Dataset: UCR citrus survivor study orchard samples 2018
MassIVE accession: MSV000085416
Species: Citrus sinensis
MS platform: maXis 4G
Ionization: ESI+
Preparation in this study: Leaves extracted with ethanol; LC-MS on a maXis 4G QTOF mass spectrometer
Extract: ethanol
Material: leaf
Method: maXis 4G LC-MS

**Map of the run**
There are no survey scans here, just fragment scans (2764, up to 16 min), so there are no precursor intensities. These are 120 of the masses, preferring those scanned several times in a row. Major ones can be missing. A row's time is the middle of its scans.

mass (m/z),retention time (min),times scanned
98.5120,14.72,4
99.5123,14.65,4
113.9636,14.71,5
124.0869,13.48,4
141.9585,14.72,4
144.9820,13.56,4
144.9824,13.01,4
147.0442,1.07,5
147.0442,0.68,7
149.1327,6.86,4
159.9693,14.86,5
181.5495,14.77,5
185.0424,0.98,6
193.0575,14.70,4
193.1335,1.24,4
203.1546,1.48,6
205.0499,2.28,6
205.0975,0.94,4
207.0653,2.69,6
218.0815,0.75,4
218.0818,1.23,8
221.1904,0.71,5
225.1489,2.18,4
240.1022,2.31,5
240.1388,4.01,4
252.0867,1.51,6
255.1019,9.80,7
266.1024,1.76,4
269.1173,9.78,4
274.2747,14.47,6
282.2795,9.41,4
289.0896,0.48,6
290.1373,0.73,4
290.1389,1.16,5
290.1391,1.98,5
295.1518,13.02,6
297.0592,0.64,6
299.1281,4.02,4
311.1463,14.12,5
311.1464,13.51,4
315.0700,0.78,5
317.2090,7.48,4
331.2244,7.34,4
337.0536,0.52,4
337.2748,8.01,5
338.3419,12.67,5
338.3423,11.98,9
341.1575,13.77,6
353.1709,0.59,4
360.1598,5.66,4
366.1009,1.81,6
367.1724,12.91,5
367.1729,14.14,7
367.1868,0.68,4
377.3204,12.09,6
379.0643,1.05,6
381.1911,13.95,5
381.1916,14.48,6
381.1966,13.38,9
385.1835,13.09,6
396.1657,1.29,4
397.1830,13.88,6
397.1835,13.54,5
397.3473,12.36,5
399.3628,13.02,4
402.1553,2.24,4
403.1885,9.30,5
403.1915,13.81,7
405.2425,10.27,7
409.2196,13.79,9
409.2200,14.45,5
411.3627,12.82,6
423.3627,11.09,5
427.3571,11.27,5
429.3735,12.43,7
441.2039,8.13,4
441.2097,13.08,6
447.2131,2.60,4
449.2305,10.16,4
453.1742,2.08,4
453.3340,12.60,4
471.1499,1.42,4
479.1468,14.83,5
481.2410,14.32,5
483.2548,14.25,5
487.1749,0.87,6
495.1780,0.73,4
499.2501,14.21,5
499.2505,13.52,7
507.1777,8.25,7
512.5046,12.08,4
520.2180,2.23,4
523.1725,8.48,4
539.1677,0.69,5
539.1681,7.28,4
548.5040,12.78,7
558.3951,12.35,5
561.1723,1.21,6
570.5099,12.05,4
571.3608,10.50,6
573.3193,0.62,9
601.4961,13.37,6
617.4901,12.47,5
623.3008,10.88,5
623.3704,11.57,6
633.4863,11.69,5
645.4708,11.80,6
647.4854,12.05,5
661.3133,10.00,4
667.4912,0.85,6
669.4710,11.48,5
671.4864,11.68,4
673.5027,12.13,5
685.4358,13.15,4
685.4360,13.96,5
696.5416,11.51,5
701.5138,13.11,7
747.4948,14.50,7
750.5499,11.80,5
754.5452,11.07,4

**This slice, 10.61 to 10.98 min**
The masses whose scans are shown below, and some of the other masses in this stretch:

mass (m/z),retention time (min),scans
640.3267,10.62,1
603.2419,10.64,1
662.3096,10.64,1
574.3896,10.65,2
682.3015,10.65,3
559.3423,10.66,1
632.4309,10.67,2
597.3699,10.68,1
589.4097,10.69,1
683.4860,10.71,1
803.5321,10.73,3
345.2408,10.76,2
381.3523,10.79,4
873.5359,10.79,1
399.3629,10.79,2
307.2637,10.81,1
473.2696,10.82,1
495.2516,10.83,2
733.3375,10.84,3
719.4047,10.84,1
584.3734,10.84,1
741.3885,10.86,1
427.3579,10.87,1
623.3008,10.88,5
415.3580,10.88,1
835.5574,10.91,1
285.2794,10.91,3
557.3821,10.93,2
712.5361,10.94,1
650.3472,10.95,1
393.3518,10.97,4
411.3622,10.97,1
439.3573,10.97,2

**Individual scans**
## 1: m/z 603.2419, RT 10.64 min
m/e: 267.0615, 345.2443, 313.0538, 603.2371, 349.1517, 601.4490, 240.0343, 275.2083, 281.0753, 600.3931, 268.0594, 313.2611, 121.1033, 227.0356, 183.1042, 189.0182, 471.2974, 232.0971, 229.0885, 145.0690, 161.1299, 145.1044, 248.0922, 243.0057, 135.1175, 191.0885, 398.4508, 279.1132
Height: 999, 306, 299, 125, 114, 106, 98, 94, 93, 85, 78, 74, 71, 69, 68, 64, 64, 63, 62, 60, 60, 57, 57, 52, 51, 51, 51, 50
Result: By mass alone: 135.1175 C10H15+. Tentative formulas, best first: C26H39N2O14+ 0.13. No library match.

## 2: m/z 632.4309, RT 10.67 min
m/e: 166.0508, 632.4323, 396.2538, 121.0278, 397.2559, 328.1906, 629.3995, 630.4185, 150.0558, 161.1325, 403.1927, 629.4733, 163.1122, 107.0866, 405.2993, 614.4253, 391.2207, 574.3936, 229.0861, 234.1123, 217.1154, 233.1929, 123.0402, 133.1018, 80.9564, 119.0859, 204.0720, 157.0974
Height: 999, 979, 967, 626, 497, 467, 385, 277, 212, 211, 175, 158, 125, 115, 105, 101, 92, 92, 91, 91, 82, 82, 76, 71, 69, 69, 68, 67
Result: By mass alone: 163.1122 C11H15O+, 161.1325 C12H17+, 157.0974 C7H13N2O2+, 133.1018 C10H13+, 119.0859 C9H11+. No formula scored well. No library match.

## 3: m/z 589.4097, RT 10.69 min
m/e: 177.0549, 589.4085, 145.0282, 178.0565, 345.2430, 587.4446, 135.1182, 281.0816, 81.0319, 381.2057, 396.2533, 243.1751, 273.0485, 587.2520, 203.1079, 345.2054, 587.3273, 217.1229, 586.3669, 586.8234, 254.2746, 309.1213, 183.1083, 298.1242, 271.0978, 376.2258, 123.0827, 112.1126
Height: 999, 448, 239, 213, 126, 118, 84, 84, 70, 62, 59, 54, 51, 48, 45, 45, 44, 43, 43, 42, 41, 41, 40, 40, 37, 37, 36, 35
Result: Ion formula probably C35H57O7+.
Annotated peaks:
  589.4085 = C35H57O7+ precursor
  345.2430 = C22H33O3+
  345.2054 = C21H29O4+
  281.0816 = C17H13O4+
  243.1751 = C17H23O+
  217.1229 = C14H17O2+
  177.0549 = C10H9O3+
  145.0282 = C9H5O2+

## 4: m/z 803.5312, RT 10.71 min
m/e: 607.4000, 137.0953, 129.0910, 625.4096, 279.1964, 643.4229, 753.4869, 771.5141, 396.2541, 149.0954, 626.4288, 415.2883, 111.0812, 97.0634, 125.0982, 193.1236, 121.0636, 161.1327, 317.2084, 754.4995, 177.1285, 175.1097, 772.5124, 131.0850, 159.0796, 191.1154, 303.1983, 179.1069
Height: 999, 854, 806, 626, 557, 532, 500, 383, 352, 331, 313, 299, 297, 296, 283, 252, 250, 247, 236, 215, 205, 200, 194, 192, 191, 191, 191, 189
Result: By mass alone: 161.1327 C12H17+, 131.0850 C10H11+, 129.0910 C7H13O2+. No formula scored well. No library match.

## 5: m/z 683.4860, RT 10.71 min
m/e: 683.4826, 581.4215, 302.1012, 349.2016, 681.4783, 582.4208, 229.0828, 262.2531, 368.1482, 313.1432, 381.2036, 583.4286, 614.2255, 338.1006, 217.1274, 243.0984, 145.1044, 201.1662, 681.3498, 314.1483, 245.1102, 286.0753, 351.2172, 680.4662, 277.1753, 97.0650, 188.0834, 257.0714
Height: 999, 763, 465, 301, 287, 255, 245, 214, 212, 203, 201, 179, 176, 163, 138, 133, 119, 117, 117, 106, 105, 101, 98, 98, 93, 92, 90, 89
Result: By mass alone: 97.0650 C6H9O+. No formula scored well. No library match.

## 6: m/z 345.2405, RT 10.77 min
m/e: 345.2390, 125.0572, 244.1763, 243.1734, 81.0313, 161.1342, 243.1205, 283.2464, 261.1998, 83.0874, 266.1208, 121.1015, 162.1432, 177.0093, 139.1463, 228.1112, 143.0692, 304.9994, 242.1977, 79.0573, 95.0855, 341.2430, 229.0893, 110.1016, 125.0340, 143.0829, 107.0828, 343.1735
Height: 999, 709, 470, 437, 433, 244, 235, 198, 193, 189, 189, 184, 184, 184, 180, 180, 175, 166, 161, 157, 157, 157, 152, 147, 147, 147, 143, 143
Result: Ion formula probably C20H34NaO3+. Much of the strong signal is not assigned to this ion.

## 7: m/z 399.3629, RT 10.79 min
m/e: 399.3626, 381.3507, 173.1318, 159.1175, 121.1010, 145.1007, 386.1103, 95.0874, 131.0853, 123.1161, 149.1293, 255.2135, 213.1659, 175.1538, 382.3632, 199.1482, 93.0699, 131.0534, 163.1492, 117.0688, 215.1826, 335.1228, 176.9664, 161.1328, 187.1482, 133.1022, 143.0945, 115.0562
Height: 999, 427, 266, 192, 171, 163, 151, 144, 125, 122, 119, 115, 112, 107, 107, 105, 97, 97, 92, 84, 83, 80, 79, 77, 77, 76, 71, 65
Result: The ion is C28H47O+.

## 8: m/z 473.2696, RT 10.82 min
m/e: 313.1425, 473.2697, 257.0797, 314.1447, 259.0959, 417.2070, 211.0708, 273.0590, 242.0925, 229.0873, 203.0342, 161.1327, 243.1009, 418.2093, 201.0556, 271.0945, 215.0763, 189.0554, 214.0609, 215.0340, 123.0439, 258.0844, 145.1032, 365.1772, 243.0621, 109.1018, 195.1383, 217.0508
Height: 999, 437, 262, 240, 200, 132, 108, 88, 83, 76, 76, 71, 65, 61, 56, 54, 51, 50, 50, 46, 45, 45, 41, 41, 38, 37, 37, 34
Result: Precursor loses C4H8 to 417.2070. By mass alone: 161.1327 C12H17+. No formula scored well. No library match.

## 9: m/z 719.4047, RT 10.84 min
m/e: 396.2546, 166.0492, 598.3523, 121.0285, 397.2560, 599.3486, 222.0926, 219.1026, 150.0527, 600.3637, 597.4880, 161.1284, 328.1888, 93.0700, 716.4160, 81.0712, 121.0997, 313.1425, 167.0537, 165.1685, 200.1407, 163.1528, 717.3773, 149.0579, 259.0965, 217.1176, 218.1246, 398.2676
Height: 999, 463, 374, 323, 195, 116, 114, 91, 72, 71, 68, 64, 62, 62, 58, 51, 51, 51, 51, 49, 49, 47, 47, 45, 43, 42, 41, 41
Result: By mass alone: 161.1284 C7H17N2O2+, 93.0700 C7H9+. No formula scored well. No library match.

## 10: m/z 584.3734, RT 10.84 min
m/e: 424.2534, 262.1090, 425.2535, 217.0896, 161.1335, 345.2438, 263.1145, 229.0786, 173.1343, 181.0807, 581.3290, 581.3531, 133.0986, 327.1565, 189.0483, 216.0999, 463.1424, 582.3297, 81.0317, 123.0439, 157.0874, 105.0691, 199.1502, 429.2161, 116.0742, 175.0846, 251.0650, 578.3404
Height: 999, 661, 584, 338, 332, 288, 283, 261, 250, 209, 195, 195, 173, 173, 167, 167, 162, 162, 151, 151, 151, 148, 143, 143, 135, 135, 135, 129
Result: By mass alone: 123.0439 C7H7O2+, 105.0691 C8H9+. No formula scored well. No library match.

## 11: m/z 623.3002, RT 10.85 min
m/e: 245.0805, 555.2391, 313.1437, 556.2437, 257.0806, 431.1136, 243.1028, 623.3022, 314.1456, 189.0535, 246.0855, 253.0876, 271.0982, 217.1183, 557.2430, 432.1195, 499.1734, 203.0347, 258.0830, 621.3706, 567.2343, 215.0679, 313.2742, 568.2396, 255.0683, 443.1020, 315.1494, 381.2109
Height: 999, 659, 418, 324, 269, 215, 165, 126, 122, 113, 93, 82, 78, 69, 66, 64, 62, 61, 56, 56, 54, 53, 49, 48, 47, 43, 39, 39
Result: Likely formula C39H42O7 ([M+H]+, ion C39H43O7+).
Annotated peaks:
  623.3022 = C39H43O7+ precursor
  555.2391 = C34H35O7+ loss of C5H8
  499.1734 = C30H27O7+ loss of C9H16
  431.1136 = C25H19O7+ loss of C14H24
  313.1437 = C19H21O4+
  257.0806 = C15H13O4+
  245.0805 = C14H13O4+
  203.0347 = C11H7O4+
  189.0535 = C11H9O3+

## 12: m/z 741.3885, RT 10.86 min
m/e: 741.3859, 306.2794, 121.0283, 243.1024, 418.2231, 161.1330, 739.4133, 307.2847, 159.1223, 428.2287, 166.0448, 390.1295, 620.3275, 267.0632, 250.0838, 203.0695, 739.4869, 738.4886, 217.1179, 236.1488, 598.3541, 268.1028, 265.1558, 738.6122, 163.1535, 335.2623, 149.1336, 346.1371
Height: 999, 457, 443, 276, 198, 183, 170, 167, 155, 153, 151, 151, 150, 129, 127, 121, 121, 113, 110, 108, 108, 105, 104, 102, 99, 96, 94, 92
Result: Formula only (level 4): C40H49FN8O5, [M+H]+.
Annotated peaks:
  741.3859 = C40H50FN8O5+ precursor
  236.1488 = C10H22NO5+
  217.1179 = C9H17N2O4+
  149.1336 = C8H18FO+
  121.0283 = C7H5O2+

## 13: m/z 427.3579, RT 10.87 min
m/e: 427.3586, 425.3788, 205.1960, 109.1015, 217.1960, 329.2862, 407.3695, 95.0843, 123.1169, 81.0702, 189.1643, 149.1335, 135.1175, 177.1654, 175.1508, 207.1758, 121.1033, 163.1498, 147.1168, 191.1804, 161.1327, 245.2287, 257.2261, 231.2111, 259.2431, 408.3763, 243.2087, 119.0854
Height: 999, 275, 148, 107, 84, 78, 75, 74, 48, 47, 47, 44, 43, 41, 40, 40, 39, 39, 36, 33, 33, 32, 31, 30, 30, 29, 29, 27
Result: The ion is C29H47O2+. This scan alone may not settle the call.

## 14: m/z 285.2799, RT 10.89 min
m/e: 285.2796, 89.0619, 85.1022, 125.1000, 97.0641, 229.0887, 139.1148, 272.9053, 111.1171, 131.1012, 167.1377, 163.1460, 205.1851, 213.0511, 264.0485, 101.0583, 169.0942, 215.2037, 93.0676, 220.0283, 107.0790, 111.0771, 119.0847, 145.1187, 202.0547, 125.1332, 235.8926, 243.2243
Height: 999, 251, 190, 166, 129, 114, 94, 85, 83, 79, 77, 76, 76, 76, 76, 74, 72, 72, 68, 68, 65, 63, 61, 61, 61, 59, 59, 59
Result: The ion is C18H37O2+. This scan alone may not settle the call.

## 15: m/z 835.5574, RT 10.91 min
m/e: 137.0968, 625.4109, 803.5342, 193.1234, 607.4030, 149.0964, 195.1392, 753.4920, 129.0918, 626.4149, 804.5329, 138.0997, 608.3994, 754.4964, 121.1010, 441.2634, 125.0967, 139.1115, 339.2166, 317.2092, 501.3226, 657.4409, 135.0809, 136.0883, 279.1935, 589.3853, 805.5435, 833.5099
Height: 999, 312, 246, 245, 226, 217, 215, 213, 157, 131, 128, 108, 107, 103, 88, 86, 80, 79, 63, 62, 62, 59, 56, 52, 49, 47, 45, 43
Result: Ion formula probably C47H79O12+.
Annotated peaks:
  805.5435 = C46H77O11+ loss of CH2O
  753.4920 = C45H69O9+
  607.4030 = C31H59O11+
  501.3226 = C30H45O6+
  441.2634 = C27H37O5+
  339.2166 = C19H31O5+
  149.0964 = C10H13O+
  139.1115 = C9H15O+
  137.0968 = C9H13O+
  135.0809 = C9H11O+
  129.0918 = C7H13O2+
  125.0967 = C8H13O+
  121.1010 = C9H13+

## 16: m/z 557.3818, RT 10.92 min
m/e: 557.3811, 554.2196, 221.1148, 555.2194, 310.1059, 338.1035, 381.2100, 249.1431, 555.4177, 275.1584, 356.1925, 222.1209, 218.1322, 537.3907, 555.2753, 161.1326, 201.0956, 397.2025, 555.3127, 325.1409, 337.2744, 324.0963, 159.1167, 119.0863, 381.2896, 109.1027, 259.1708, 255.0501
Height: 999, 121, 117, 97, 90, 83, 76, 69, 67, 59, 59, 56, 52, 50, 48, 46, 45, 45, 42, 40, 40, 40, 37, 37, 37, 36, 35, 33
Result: Ion formula probably C34H53O6+. This scan alone may not settle the call.

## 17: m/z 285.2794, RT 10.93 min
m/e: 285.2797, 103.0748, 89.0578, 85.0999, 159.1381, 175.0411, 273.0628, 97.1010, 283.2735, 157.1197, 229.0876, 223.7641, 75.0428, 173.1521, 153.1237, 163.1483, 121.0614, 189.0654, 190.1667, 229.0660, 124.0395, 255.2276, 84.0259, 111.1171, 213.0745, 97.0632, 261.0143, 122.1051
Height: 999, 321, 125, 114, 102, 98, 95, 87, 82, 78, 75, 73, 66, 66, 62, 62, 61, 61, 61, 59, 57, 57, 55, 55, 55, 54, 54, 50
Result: The ion is C18H37O2+.

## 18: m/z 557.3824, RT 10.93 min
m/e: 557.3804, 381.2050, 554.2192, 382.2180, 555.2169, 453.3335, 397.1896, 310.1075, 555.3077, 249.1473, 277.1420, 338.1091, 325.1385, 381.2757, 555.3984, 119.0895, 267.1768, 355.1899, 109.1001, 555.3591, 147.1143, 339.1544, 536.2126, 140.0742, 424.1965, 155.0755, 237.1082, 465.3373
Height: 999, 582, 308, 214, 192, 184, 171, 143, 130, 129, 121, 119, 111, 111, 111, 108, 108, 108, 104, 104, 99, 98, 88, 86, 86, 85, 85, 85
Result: Ion formula probably C34H53O6+. This scan alone may not settle the call. Much of the strong signal is not assigned to this ion.

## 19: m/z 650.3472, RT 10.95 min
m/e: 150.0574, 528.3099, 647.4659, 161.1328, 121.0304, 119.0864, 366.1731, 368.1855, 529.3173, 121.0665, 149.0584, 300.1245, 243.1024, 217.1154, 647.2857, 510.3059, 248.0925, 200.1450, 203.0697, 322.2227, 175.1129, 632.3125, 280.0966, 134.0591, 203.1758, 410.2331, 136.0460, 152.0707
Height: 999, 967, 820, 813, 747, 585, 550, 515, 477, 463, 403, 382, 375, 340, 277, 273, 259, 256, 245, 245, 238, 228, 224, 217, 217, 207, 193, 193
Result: By mass alone: 161.1328 C12H17+, 152.0707 C8H10NO2+. No formula scored well. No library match.

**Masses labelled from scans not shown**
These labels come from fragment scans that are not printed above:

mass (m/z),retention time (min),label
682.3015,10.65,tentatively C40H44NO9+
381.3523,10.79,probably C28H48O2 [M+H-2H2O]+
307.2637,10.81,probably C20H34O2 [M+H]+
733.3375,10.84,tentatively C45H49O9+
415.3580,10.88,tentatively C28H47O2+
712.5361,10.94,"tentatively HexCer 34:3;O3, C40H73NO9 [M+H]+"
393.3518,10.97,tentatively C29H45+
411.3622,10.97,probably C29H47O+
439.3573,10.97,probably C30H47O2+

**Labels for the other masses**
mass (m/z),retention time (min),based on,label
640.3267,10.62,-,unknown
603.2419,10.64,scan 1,unknown
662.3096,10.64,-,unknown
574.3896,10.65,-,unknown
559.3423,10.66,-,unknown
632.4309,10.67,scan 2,unknown
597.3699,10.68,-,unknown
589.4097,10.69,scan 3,tentatively C35H57O7+
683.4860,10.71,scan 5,unknown
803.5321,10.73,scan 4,unknown
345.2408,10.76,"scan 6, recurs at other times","tentatively C20H34NaO3+ (the spectrum may be mixed) (perhaps background, or a peak's tail)"
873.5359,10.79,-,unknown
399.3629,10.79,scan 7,probably C28H47O+
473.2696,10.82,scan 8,unknown
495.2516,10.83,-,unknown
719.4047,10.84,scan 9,unknown
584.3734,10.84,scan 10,unknown
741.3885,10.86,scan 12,probably C40H49FN8O5 [M+H]+
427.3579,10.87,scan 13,probably C29H47O2+
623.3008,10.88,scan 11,probably C39H42O7 [M+H]+
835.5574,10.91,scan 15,tentatively C47H79O12+
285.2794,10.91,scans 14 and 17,probably C18H37O2+
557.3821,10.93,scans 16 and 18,tentatively C34H53O6+
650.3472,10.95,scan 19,unknown